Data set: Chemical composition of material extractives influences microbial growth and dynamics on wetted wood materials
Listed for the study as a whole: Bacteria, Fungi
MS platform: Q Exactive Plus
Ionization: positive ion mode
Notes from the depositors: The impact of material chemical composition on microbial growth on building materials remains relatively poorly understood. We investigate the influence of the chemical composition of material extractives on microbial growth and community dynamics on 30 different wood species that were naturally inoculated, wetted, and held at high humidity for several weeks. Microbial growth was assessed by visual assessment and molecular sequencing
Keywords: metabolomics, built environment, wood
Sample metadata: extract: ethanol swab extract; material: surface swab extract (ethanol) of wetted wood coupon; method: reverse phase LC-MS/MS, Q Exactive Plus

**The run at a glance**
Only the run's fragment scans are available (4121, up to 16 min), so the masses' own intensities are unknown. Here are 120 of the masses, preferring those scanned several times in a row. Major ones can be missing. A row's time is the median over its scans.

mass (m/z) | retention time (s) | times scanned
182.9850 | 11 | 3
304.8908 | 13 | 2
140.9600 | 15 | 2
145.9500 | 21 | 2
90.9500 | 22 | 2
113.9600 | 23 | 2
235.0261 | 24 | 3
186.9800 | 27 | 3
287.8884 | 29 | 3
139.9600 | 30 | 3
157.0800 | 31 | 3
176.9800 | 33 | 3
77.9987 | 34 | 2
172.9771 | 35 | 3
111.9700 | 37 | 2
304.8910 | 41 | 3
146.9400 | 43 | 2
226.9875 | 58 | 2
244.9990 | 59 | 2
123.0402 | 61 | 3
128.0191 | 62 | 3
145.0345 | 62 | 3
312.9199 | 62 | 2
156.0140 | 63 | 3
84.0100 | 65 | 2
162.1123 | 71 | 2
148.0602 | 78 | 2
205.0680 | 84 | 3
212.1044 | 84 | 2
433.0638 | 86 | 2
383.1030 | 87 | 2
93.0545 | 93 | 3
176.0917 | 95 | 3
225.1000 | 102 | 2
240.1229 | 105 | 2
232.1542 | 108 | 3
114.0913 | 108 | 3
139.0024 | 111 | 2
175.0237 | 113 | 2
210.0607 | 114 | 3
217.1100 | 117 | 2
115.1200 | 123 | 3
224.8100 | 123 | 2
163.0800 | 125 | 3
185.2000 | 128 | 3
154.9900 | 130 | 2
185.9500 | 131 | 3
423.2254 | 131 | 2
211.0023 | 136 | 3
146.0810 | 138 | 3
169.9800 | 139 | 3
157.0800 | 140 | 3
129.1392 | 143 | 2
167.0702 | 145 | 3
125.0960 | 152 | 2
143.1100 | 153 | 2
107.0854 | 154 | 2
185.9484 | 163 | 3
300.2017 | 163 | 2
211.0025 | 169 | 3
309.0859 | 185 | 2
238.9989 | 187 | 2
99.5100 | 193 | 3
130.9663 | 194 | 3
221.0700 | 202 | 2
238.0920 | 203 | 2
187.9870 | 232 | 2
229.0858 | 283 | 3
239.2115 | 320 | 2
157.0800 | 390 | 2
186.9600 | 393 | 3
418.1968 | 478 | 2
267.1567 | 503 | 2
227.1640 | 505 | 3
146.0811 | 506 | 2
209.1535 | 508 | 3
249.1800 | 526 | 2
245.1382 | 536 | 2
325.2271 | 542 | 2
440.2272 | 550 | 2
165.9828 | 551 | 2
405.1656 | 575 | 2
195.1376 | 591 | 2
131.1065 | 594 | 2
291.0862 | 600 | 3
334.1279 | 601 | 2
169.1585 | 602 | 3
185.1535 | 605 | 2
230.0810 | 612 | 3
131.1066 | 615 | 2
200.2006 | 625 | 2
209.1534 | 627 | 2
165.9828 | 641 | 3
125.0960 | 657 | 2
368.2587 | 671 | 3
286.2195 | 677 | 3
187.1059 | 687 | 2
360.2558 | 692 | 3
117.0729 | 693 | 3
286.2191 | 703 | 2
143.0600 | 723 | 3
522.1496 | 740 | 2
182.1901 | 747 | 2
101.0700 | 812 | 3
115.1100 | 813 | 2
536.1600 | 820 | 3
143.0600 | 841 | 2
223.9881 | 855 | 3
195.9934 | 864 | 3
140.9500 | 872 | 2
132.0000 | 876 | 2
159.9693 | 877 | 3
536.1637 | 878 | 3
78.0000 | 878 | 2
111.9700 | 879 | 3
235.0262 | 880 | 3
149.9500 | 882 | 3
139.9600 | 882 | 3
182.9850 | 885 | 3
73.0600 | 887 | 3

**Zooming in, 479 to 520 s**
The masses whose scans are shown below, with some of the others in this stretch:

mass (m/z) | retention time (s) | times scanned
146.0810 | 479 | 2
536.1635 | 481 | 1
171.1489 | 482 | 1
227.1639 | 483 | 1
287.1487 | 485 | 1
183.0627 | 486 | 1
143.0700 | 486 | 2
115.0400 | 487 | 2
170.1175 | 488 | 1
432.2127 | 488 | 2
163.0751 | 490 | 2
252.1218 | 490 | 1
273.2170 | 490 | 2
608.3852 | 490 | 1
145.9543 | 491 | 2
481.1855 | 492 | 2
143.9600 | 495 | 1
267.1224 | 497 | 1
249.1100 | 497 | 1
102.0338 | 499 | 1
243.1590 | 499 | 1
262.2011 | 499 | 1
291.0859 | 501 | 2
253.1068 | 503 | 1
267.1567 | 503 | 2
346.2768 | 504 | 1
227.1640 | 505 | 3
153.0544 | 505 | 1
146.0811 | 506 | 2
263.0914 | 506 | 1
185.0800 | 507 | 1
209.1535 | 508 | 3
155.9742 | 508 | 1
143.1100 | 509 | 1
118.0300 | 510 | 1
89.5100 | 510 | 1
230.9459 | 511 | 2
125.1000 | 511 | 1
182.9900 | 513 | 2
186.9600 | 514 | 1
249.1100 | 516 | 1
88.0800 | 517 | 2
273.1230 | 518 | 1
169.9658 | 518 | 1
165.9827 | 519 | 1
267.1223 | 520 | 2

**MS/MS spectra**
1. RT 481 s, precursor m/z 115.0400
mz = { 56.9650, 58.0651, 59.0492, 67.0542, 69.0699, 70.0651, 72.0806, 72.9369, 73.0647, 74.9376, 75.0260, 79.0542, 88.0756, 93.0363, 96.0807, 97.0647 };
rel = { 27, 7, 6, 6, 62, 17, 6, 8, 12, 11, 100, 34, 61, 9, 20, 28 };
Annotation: Low-mass fragments fit 59.0492 C3H7O+. No confident formula. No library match.

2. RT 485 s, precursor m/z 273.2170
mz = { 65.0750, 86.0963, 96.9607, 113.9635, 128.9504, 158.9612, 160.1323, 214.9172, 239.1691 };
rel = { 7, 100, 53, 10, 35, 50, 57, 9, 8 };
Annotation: C14H29N2O3+; most likely C14H28N2O3 as [M+H]+. No structure assigned. Likely class: Carboxylic acids and derivatives. A better scan would help confirm this.

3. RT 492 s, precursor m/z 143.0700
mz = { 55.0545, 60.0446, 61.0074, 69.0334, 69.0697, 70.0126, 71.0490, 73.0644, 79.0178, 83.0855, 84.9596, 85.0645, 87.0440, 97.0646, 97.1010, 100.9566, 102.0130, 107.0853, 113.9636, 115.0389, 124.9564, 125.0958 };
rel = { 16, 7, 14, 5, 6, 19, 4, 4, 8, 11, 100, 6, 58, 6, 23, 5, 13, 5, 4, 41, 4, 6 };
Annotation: Mass differences fit C2H4 to 115.0389. C7H11O3+; most likely C7H10O3 as [M+H]+. No structure assigned. Some main peaks are unassigned, so the spectrum may be mixed.

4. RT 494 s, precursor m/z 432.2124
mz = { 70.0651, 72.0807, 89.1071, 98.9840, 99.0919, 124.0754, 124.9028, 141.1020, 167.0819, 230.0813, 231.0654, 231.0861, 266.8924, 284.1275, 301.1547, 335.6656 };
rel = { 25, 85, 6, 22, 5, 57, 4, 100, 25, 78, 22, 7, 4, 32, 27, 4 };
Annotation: [2M+NH4]+ of C11H13NO3; best candidate, uncertain: 3-(4-hydroxy-3-methoxyphenyl)-N-methylprop-2-enamide, CNC(=O)C=Cc1ccc(O)c(OC)c1. Another ion of the same compound would help confirm this.

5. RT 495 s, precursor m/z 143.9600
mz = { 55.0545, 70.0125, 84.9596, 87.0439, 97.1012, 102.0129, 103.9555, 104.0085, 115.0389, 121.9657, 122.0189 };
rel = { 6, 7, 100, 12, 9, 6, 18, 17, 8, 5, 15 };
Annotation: No confident formula. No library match.

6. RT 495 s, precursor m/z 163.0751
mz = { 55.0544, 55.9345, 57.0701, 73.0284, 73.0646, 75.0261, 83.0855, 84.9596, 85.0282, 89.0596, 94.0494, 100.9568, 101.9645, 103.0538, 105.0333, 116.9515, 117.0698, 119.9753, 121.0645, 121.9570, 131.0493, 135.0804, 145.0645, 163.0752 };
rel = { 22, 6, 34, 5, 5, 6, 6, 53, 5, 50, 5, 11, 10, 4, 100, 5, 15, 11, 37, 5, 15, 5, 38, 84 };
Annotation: Mass differences fit H2O to 145.0645, CH4O to 131.0493, C2H2O to 121.0645, CH2O2 to 117.0698. C10H11O2+; most likely C10H10O2 as [M+H]+. No structure assigned.
Possible structures for C10H10O2 [M+H]+ (probability):
0.17 Benzoylacetone, CC(=O)CC(=O)c1ccccc1
0.83 not listed

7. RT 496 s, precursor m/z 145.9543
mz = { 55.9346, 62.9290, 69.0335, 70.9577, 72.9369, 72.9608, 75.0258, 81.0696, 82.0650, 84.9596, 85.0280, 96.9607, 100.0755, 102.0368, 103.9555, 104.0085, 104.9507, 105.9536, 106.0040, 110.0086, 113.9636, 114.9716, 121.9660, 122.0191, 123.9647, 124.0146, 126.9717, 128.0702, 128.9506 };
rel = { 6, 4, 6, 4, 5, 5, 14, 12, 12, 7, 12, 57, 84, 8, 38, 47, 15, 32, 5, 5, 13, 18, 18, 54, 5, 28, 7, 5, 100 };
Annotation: Likely inorganic or metal-containing ion.

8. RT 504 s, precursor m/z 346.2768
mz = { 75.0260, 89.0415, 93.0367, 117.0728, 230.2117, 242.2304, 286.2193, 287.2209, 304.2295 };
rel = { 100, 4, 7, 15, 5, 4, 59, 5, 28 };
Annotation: Mass differences fit C3H6 to 304.2295. Formula candidates: C19H40NO2S+ 0.22. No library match.

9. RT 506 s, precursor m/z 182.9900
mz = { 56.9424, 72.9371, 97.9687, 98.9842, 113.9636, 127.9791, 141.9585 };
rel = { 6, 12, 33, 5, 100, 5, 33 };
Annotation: Likely inorganic or metal-containing ion.

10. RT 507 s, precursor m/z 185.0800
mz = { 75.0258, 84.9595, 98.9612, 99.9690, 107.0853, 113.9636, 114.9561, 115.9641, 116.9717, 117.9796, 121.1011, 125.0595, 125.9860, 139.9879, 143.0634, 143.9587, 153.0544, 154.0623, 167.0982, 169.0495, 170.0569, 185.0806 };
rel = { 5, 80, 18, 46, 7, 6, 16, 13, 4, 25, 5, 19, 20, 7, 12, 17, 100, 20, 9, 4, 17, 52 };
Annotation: Mass differences fit CH4O to 153.0544, C2H4O2 to 125.0595. C9H13O4+; most likely C9H12O4 as [M+H]+. No structure assigned. Some main peaks are unassigned, so the spectrum may be mixed.

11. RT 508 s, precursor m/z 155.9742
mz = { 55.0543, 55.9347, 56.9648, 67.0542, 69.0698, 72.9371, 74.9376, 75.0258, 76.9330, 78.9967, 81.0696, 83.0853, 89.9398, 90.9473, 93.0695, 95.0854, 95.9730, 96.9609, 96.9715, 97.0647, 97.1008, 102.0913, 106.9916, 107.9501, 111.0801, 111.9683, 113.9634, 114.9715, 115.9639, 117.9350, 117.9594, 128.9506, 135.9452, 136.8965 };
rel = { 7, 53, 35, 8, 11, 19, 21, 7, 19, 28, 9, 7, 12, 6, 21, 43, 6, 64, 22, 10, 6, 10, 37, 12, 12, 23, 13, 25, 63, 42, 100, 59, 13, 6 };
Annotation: Likely inorganic or metal-containing ion.

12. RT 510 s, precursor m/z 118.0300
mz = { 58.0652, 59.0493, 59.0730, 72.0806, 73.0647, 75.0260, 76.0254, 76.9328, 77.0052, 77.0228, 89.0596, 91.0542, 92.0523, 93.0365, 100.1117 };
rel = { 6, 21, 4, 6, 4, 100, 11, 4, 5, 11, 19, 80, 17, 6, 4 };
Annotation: Ion formula probably C4H8NOS+.

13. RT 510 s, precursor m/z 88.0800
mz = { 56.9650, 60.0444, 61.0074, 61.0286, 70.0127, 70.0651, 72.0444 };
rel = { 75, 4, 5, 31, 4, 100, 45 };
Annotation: No confident formula. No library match.

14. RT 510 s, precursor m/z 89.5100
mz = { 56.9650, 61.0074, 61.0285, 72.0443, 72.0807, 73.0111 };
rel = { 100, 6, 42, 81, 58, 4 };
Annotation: No confident formula. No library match.

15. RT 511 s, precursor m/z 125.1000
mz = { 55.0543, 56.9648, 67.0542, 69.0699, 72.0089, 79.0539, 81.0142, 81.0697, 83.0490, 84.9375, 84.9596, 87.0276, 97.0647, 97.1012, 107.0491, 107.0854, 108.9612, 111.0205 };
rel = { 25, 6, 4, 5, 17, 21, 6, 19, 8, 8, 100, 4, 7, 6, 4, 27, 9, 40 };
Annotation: No confident formula. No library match.

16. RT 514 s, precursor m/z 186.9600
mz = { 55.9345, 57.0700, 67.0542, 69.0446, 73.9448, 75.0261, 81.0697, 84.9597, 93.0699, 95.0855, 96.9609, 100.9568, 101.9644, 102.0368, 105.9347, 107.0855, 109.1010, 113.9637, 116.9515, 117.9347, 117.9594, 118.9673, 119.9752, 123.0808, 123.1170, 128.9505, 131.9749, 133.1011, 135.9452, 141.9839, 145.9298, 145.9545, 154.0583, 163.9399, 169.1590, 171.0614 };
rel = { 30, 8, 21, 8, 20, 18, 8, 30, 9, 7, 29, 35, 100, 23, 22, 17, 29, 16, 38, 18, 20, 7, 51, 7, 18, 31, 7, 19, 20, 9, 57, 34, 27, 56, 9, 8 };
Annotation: Likely inorganic or metal-containing ion.

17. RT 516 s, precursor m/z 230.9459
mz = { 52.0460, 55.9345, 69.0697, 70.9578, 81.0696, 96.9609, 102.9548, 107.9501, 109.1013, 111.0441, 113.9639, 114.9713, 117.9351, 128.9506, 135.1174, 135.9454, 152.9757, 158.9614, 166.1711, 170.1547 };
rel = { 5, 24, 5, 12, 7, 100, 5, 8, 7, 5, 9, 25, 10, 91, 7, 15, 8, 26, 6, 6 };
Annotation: Likely inorganic or metal-containing ion.

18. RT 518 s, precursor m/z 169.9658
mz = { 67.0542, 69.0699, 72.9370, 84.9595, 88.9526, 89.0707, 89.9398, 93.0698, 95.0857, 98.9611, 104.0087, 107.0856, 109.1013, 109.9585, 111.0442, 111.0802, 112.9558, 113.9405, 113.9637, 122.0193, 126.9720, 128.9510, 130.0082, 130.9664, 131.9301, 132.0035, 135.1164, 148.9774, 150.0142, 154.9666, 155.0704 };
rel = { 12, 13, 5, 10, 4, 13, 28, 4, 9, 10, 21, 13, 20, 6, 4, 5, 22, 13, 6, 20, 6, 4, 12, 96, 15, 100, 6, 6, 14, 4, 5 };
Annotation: No confident formula. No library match.

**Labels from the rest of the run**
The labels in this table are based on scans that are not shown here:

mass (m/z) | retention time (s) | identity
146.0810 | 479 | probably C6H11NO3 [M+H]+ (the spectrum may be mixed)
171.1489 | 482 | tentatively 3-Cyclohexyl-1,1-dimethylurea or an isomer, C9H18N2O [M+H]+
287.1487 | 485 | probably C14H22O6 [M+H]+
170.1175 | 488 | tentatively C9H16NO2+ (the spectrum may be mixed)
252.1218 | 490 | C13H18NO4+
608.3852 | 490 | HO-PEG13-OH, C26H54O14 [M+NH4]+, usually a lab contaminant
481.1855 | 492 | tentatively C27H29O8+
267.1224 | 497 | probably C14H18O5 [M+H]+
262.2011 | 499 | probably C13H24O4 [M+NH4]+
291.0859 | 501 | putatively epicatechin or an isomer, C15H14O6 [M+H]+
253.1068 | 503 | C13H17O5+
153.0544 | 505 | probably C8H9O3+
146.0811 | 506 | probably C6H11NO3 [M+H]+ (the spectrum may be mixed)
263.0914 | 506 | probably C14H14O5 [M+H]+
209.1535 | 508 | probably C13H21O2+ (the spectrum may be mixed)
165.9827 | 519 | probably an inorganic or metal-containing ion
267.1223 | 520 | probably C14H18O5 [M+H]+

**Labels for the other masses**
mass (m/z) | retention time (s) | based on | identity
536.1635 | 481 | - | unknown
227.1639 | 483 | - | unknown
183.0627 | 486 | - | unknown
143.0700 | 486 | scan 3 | probably C7H10O3 [M+H]+ (the spectrum may be mixed)
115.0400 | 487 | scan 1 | unknown
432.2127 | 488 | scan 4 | tentatively 3-(4-hydroxy-3-methoxyphenyl)-N-methylprop-2-enamide, C11H13NO3 [2M+NH4]+
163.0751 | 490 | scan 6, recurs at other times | probably C10H10O2 [M+H]+ (perhaps background, or a peak's tail)
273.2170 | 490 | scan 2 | probably C14H28N2O3 [M+H]+
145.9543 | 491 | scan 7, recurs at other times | probably an inorganic or metal-containing ion (perhaps background, or a peak's tail)
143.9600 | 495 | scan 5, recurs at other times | unknown (perhaps background, or a peak's tail)
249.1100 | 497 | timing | probably [M+H-H2O]+ of the molecule that gives 267.1224 (C14H18O5)
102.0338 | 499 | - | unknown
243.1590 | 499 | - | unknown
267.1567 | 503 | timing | probably [M+Na]+ of the molecule that gives 262.2011 (C13H24O4)
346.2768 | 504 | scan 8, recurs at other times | unknown (perhaps background, or a peak's tail)
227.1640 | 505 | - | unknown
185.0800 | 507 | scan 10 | probably C9H12O4 [M+H]+ (the spectrum may be mixed)
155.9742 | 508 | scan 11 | probably an inorganic or metal-containing ion
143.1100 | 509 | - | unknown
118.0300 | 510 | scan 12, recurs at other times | tentatively C4H8NOS+ (perhaps background, or a peak's tail)
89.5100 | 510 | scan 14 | unknown
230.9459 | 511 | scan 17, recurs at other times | probably an inorganic or metal-containing ion (perhaps background, or a peak's tail)
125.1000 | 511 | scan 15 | unknown
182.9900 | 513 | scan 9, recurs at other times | probably an inorganic or metal-containing ion (perhaps background, or a peak's tail)
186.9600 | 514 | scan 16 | probably an inorganic or metal-containing ion
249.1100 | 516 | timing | probably [M+H-H2O]+ of the molecule that gives 267.1223 (C14H18O5)
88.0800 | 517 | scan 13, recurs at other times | unknown (perhaps background, or a peak's tail)
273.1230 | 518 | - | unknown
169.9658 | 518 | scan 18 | unknown

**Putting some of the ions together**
- At 497 s, 2 masses probably come from one molecule, C14H18O5: 267.1224 [M+H]+ and 249.1100 [M+H-H2O]+.
- At 499 s, 2 masses probably come from one molecule, C13H24O4: 262.2011 [M+NH4]+ and 267.1567 [M+Na]+.
- At 520 s, 2 masses probably come from one molecule, C14H18O5: 267.1223 [M+H]+ and 249.1100 [M+H-H2O]+.